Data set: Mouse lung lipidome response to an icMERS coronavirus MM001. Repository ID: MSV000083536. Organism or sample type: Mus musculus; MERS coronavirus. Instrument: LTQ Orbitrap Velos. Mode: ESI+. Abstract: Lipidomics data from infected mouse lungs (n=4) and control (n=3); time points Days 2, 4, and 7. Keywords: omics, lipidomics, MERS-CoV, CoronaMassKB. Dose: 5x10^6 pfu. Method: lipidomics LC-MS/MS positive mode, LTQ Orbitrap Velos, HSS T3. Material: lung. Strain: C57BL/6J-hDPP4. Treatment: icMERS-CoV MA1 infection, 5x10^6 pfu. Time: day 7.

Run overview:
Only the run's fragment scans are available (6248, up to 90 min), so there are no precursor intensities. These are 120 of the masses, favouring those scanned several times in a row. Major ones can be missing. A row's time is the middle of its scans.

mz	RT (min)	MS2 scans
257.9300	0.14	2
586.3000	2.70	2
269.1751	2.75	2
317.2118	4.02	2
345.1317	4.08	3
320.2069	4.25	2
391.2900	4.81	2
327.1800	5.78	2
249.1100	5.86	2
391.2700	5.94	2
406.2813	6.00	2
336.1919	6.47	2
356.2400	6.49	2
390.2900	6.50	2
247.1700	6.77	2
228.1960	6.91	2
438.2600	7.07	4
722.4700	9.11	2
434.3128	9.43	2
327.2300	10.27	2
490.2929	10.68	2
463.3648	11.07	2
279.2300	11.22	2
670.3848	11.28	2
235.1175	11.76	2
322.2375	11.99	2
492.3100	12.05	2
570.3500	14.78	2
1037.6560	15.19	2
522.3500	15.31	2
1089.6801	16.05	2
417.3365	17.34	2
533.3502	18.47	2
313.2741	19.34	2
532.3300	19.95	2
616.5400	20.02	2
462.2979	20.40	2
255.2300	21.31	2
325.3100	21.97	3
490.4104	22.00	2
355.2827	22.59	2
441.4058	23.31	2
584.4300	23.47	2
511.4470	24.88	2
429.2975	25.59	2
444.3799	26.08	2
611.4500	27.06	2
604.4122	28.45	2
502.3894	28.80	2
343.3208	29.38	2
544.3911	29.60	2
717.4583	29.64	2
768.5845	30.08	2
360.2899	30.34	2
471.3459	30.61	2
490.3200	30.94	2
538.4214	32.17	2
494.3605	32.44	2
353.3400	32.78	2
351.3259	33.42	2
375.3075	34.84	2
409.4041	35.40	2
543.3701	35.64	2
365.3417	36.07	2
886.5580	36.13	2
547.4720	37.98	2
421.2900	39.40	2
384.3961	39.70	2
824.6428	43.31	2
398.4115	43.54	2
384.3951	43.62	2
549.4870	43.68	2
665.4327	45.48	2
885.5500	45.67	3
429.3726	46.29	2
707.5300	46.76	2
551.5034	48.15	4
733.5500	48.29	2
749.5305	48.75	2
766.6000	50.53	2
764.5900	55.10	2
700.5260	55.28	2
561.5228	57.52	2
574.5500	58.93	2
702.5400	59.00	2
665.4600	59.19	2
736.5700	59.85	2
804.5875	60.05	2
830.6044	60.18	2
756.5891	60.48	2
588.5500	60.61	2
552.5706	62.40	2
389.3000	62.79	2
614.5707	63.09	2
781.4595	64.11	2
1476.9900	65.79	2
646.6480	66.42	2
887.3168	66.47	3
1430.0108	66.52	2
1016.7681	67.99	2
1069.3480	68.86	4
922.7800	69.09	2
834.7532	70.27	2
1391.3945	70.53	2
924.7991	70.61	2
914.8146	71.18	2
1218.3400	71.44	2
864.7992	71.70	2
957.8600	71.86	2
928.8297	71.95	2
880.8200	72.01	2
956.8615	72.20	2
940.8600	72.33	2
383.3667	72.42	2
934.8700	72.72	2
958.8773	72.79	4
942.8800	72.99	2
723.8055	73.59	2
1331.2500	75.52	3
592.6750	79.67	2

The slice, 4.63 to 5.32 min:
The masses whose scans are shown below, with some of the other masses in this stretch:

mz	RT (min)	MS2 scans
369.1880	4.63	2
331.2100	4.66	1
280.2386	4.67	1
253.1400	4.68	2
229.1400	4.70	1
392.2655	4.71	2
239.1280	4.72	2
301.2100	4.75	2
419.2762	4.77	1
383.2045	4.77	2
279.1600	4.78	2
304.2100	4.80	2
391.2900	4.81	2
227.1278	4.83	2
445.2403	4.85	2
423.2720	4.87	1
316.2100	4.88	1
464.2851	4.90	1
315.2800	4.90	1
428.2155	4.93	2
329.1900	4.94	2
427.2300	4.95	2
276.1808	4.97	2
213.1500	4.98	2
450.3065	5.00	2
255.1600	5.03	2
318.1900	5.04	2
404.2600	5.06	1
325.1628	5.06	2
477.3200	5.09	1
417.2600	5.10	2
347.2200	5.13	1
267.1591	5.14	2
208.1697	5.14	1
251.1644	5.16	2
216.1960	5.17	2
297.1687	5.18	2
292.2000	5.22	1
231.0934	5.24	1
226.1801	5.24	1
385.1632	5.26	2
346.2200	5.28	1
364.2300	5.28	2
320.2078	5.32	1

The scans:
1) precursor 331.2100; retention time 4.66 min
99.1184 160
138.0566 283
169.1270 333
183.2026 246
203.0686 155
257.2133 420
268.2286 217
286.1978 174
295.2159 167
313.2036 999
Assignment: Best ion formula, uncertain: C15H32NaO6+. Another ion of the same compound would help confirm this.

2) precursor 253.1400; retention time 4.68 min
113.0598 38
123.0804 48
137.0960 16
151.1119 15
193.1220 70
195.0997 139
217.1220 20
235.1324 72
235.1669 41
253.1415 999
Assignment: Best ion formula, uncertain: C12H22NaO4+. This spectrum alone may not be enough to confirm it. Estimated probability 0.65.
Peaks:
253.1415 C12H22NaO4+ (precursor)
235.1324 C12H20NaO3+ (H2O lost)
195.0997 C9H16NaO3+ (C3H6O lost)
193.1220 C12H17O2+
151.1119 C10H15O+
137.0960 C9H13O+
123.0804 C8H11O+
113.0598 C6H9O2+

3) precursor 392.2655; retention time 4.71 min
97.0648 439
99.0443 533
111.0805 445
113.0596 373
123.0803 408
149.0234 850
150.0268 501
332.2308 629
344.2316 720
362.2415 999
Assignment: Likely formula C19H34O7 ([M+NH4]+, ion C19H38NO7+). A better scan would help confirm this. Estimated probability 0.81.
Peaks:
149.0234 C8H5O3+
123.0803 C8H11O+
113.0596 C6H9O2+
111.0805 C7H11O+
99.0443 C5H7O2+
97.0648 C6H9O+

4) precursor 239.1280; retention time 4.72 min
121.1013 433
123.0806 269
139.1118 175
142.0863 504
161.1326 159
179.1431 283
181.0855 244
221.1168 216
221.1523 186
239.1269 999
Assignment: Ion formula C13H19O4+; adduct and structure open. Estimated probability 0.99.
Peaks:
239.1269 C13H19O4+ (precursor)
221.1168 C13H17O3+ (H2O lost)
181.0855 C10H13O3+ (C3H6O lost)
161.1326 C12H17+ (CH2O4 lost)
139.1118 C9H15O+
123.0806 C8H11O+
121.1013 C9H13+

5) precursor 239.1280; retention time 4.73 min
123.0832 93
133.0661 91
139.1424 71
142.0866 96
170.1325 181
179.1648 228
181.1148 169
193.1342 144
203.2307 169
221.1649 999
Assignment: Ion formula C13H19O4+; adduct and structure open. A better scan would help confirm this. Much of the strong signal is not assigned to this ion.

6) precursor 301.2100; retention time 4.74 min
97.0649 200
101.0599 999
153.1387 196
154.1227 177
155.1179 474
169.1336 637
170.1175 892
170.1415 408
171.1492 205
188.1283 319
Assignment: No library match. Tentative formulas, best first: C15H29N2O4+ 0.11. Fragments with one fitting formula: 153.1387 C9H17N2+.

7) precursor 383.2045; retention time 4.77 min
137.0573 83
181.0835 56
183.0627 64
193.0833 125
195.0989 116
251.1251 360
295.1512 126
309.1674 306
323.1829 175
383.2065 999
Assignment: Likely formula C18H32O7 ([M+Na]+, ion C18H32NaO7+). Estimated probability 0.77.
Peaks:
383.2065 C18H32NaO7+ (precursor)
323.1829 C16H28NaO5+ (C2H4O2 lost)
309.1674 C15H26NaO5+ (C3H6O2 lost)
295.1512 C14H24NaO5+ (C4H8O2 lost)
251.1251 C12H20NaO4+
195.0989 C9H16NaO3+
193.0833 C9H14NaO3+
183.0627 C7H12NaO4+
181.0835 C8H14NaO3+
137.0573 C6H10NaO2+

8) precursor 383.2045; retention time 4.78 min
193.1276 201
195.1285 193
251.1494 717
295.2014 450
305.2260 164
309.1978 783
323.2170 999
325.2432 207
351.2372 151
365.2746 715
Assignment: Best ion formula, uncertain: C18H32NaO7+. A better scan would help confirm this. Much of the strong signal is not assigned to this ion.

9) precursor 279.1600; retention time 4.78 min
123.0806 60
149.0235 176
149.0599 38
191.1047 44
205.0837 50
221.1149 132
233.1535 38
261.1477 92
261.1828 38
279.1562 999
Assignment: Likely formula C16H22O4 ([M+H]+, ion C16H23O4+). Estimated probability 0.85.
Chance of each structure for C16H22O4 [M+H]+:
Dibutyl phthalate, CCCCOC(=O)c1ccccc1C(=O)OCCCC, p=0.20
Diisobutyl phthalate, CC(C)COC(=O)c1ccccc1C(=O)OCC(C)C, p=0.06
Dibutyl terephthalate, CCCCOC(=O)c1ccc(C(=O)OCCCC)cc1, p=0.05
Octyl hydrogen phthalate, CCCCCCCCOC(=O)c1ccccc1C(=O)O, p=0.03
other, p=0.66
Peaks:
279.1562 C16H23O4+ (precursor)
261.1477 C16H21O3+ (H2O lost)
233.1535 C15H21O2+ (CH2O2 lost)
149.0599 C9H9O2+
149.0235 C8H5O3+
123.0806 C8H11O+

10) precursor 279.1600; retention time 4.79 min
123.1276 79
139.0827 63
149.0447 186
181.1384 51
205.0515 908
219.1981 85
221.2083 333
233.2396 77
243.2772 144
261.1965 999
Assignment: Ion formula C16H23O4+; adduct and structure open. A better scan would help confirm this. Much of the strong signal is not assigned to this ion.

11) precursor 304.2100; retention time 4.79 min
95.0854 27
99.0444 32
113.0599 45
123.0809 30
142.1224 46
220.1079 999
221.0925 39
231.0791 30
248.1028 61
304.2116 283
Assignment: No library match. Tentative formulas, best first: C15H30NO5+ 0.08.

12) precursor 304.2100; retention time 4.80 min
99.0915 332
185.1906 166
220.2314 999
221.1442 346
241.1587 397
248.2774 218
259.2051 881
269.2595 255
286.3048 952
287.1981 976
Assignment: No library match. Formula: undetermined. Fragments with one fitting formula: 99.0915 C5H11N2+.

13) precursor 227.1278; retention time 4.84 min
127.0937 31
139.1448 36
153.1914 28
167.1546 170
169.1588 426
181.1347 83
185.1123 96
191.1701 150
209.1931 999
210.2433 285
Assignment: Ion formula C12H19O4+; adduct and structure open. A better scan would help confirm this. Much of the strong signal is not assigned to this ion.

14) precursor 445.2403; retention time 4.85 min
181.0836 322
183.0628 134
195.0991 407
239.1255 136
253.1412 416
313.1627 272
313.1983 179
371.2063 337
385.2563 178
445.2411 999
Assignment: Best ion formula, uncertain: C20H38NaO9+. Estimated probability 0.69.
Peaks:
445.2411 C20H38NaO9+ (precursor)
313.1983 C15H30NaO5+
313.1627 C14H26NaO6+
253.1412 C12H22NaO4+
239.1255 C11H20NaO4+
195.0991 C9H16NaO3+
183.0628 C7H12NaO4+
181.0836 C8H14NaO3+

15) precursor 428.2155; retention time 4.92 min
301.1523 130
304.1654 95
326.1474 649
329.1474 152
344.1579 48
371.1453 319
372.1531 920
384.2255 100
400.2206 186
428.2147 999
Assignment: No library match. Formula: undetermined. Precursor loses CO to 400.2206, CO2 to 384.2255, C4H8 to 372.1531.

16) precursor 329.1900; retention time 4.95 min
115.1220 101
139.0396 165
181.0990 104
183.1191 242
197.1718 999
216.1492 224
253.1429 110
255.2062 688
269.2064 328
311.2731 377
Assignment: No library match. Formula: undetermined. Fragments with one fitting formula: 139.0396 C7H7O3+, 115.1220 C6H15N2+.

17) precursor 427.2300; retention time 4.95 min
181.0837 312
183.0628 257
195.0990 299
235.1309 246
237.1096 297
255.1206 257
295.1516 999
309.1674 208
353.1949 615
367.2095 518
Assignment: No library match. Tentative formulas, best first: C20H36NaO8+ 0.14. Precursor loses C2H4O2 to 367.2095.

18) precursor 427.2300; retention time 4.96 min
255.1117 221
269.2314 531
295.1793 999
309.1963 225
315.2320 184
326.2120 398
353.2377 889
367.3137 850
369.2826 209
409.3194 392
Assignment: Ion formula C20H36NaO8+; adduct and structure open. A better scan would help confirm this. Much of the strong signal is not assigned to this ion.

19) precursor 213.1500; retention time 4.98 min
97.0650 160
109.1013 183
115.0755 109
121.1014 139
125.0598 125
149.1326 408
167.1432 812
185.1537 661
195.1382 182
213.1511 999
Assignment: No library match. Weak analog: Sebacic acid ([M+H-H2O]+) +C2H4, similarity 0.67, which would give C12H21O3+. Formula: undetermined. Fragments with one fitting formula: 149.1326 C11H17+, 121.1014 C9H13+, 109.1013 C8H13+.

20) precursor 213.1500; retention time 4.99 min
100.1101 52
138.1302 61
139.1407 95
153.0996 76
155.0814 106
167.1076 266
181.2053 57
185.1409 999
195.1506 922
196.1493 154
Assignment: Best ion formula, uncertain: C12H21O3+. A better scan would help confirm this. Much of the strong signal is not assigned to this ion.

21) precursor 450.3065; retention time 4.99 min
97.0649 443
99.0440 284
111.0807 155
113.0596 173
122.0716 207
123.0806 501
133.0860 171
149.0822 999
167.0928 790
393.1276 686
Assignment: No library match. Formula: undetermined.

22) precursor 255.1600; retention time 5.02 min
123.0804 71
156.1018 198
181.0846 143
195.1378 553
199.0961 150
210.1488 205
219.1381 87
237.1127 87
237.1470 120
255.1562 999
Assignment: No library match. Formula: undetermined. Precursor loses 2 H2O to 219.1381.

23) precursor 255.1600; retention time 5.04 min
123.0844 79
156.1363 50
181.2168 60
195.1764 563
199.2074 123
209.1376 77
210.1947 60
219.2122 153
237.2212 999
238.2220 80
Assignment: Best ion formula, uncertain: C14H23O4+. A better scan would help confirm this. Much of the strong signal is not assigned to this ion.

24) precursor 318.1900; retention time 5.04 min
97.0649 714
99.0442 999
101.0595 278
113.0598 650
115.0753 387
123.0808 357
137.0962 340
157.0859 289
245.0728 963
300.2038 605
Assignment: Best ion formula, uncertain: C15H28NO6+. This spectrum alone may not be enough to confirm it. Estimated probability 0.74.
Peaks:
157.0859 C8H13O3+
137.0962 C9H13O+
123.0808 C8H11O+
115.0753 C6H11O2+
113.0598 C6H9O2+
101.0595 C5H9O2+
99.0442 C5H7O2+
97.0649 C6H9O+

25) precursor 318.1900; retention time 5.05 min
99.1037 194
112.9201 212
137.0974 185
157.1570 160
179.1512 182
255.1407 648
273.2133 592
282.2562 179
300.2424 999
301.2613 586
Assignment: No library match. Formula: undetermined. Fragments with one fitting formula: 137.0974 C9H13O+.

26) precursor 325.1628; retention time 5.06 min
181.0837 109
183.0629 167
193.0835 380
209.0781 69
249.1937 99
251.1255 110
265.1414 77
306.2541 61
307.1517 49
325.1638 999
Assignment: Likely formula C15H26O6 ([M+Na]+, ion C15H26NaO6+). Estimated probability 0.88.
Peaks:
325.1638 C15H26NaO6+ (precursor)
307.1517 C15H24NaO5+ (H2O lost)
265.1414 C13H22NaO4+ (C2H4O2 lost)
251.1255 C12H20NaO4+ (C3H6O2 lost)
209.0781 C9H14NaO4+
193.0835 C9H14NaO3+
183.0629 C7H12NaO4+
181.0837 C8H14NaO3+

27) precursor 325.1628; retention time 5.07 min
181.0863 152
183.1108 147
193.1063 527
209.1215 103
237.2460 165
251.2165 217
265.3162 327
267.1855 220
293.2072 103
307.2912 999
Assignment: Ion formula C15H26NaO6+; adduct and structure open. A better scan would help confirm this. Much of the strong signal is not assigned to this ion.

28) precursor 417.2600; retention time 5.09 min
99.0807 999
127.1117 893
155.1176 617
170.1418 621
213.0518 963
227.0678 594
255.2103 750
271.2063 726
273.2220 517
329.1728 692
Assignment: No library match. Formula: undetermined.

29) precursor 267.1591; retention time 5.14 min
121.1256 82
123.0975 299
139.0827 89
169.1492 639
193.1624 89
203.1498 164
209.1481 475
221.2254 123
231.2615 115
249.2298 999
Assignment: Ion formula C15H23O4+; adduct and structure open. A better scan would help confirm this. Much of the strong signal is not assigned to this ion.

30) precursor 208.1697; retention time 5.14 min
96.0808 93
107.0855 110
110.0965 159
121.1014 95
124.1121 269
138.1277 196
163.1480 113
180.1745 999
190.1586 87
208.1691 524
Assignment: Ion formula C13H22NO+; adduct and structure open. Estimated probability 0.93.
Peaks:
208.1691 C13H22NO+ (precursor)
190.1586 C13H20N+ (H2O lost)
180.1745 C12H22N+ (CO lost)
163.1480 C12H19+ (CH3NO lost)
138.1277 C9H16N+ (C4H6O lost)
124.1121 C8H14N+ (C5H8O lost)
121.1014 C9H13+ (C4H9NO lost)
110.0965 C7H12N+ (C6H10O lost)
107.0855 C8H11+
96.0808 C6H10N+

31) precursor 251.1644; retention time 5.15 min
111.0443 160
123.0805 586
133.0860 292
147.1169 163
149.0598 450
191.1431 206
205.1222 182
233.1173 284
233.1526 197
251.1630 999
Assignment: Likely formula C15H22O3 ([M+H]+, ion C15H23O3+). Estimated probability 0.90.
Peaks:
251.1630 C15H23O3+ (precursor)
233.1526 C15H21O2+ (H2O lost)
205.1222 C13H17O2+ (C2H6O lost)
191.1431 C13H19O+ (C2H4O2 lost)
149.0598 C9H9O2+
147.1169 C11H15+
123.0805 C8H11O+
111.0443 C6H7O2+

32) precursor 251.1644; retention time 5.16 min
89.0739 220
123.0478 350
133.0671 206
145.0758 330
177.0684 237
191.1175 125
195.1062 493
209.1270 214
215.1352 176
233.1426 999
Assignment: Ion formula C15H23O3+; adduct and structure open. A better scan would help confirm this. Much of the strong signal is not assigned to this ion.

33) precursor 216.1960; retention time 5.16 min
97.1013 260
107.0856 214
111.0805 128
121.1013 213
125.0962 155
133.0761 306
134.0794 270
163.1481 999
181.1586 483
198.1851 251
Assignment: Likely formula C12H25NO2 ([M+H]+, ion C12H26NO2+). Estimated probability 0.86.
Chance of each structure for C12H25NO2 [M+H]+:
12-hydroxydodecanamide, NC(=O)CCCCCCCCCCCO, p=0.16
12-Aminododecanoic acid, NCCCCCCCCCCCC(=O)O, p=0.04
other, p=0.80
Peaks:
198.1851 C12H24NO+ (H2O lost)
181.1586 C12H21O+ (H2O + NH3 lost)
163.1481 C12H19+ (2 H2O + NH3 lost)
121.1013 C9H13+
111.0805 C7H11O+
107.0856 C8H11+
97.1013 C7H13+

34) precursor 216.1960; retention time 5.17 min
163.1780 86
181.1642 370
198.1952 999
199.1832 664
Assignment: Ion formula C12H26NO2+; adduct and structure open. A better scan would help confirm this. Much of the strong signal is not assigned to this ion.

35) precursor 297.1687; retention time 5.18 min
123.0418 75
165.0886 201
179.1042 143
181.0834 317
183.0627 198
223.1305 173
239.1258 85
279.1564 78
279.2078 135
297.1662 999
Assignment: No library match. Formula: undetermined.

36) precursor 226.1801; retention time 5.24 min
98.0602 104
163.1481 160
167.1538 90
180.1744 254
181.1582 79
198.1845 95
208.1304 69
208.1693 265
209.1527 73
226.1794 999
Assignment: Ion formula C13H24NO2+; adduct and structure open. Estimated probability 1.00.
Peaks:
226.1794 C13H24NO2+ (precursor)
209.1527 C13H21O2+ (NH3 lost)
208.1693 C13H22NO+ (H2O lost)
198.1845 C12H24NO+ (CO lost)
181.1582 C12H21O+ (CH3NO lost)
180.1744 C12H22N+ (CH2O2 lost)
163.1481 C12H19+ (CH5NO2 lost)
98.0602 C5H8NO+

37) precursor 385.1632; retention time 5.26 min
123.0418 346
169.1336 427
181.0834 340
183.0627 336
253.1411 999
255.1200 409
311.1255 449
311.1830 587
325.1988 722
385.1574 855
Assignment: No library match. Formula: undetermined.

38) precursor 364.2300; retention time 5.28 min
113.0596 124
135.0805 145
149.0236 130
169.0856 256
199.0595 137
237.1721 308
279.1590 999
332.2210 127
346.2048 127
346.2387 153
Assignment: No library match. Tentative formulas, best first: C17H34NO7+ 0.11.

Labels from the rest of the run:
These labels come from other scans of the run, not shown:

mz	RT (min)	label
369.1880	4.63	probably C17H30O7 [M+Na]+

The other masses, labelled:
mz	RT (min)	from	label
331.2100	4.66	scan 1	tentatively C15H32NaO6+
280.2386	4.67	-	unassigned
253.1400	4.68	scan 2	tentatively C12H22NaO4+
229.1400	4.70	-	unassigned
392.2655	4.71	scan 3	probably C19H34O7 [M+NH4]+
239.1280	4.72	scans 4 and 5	C13H19O4+
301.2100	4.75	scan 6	unassigned
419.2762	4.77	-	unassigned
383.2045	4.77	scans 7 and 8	probably C18H32O7 [M+Na]+
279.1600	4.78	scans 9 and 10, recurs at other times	probably C16H22O4 [M+H]+ (perhaps background, or a peak's tail)
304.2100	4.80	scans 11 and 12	unassigned
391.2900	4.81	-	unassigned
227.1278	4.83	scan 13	probably C12H19O4+ (the spectrum may be mixed)
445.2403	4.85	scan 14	tentatively C20H38NaO9+
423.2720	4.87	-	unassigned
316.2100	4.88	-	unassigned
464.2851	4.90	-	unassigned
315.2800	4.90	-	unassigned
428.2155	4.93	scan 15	unassigned
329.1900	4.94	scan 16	unassigned
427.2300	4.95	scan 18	probably C20H36NaO8+ (the spectrum may be mixed)
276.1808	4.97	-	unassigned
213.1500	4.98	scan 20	tentatively C12H21O3+ (the spectrum may be mixed)
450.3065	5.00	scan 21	unassigned
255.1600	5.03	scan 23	tentatively C14H23O4+ (the spectrum may be mixed)
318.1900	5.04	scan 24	tentatively C15H28NO6+
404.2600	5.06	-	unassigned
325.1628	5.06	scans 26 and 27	probably C15H26O6 [M+Na]+
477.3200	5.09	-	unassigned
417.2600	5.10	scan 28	unassigned
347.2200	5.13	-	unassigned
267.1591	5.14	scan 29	probably C15H23O4+ (the spectrum may be mixed)
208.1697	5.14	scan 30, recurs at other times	C13H22NO+ (perhaps background, or a peak's tail)
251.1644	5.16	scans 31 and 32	probably C15H22O3 [M+H]+
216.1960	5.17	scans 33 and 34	probably C12H25NO2 [M+H]+
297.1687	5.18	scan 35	unassigned
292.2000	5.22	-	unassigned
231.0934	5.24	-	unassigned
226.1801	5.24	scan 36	C13H24NO2+
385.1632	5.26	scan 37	unassigned
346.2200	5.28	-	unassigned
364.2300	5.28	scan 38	unassigned
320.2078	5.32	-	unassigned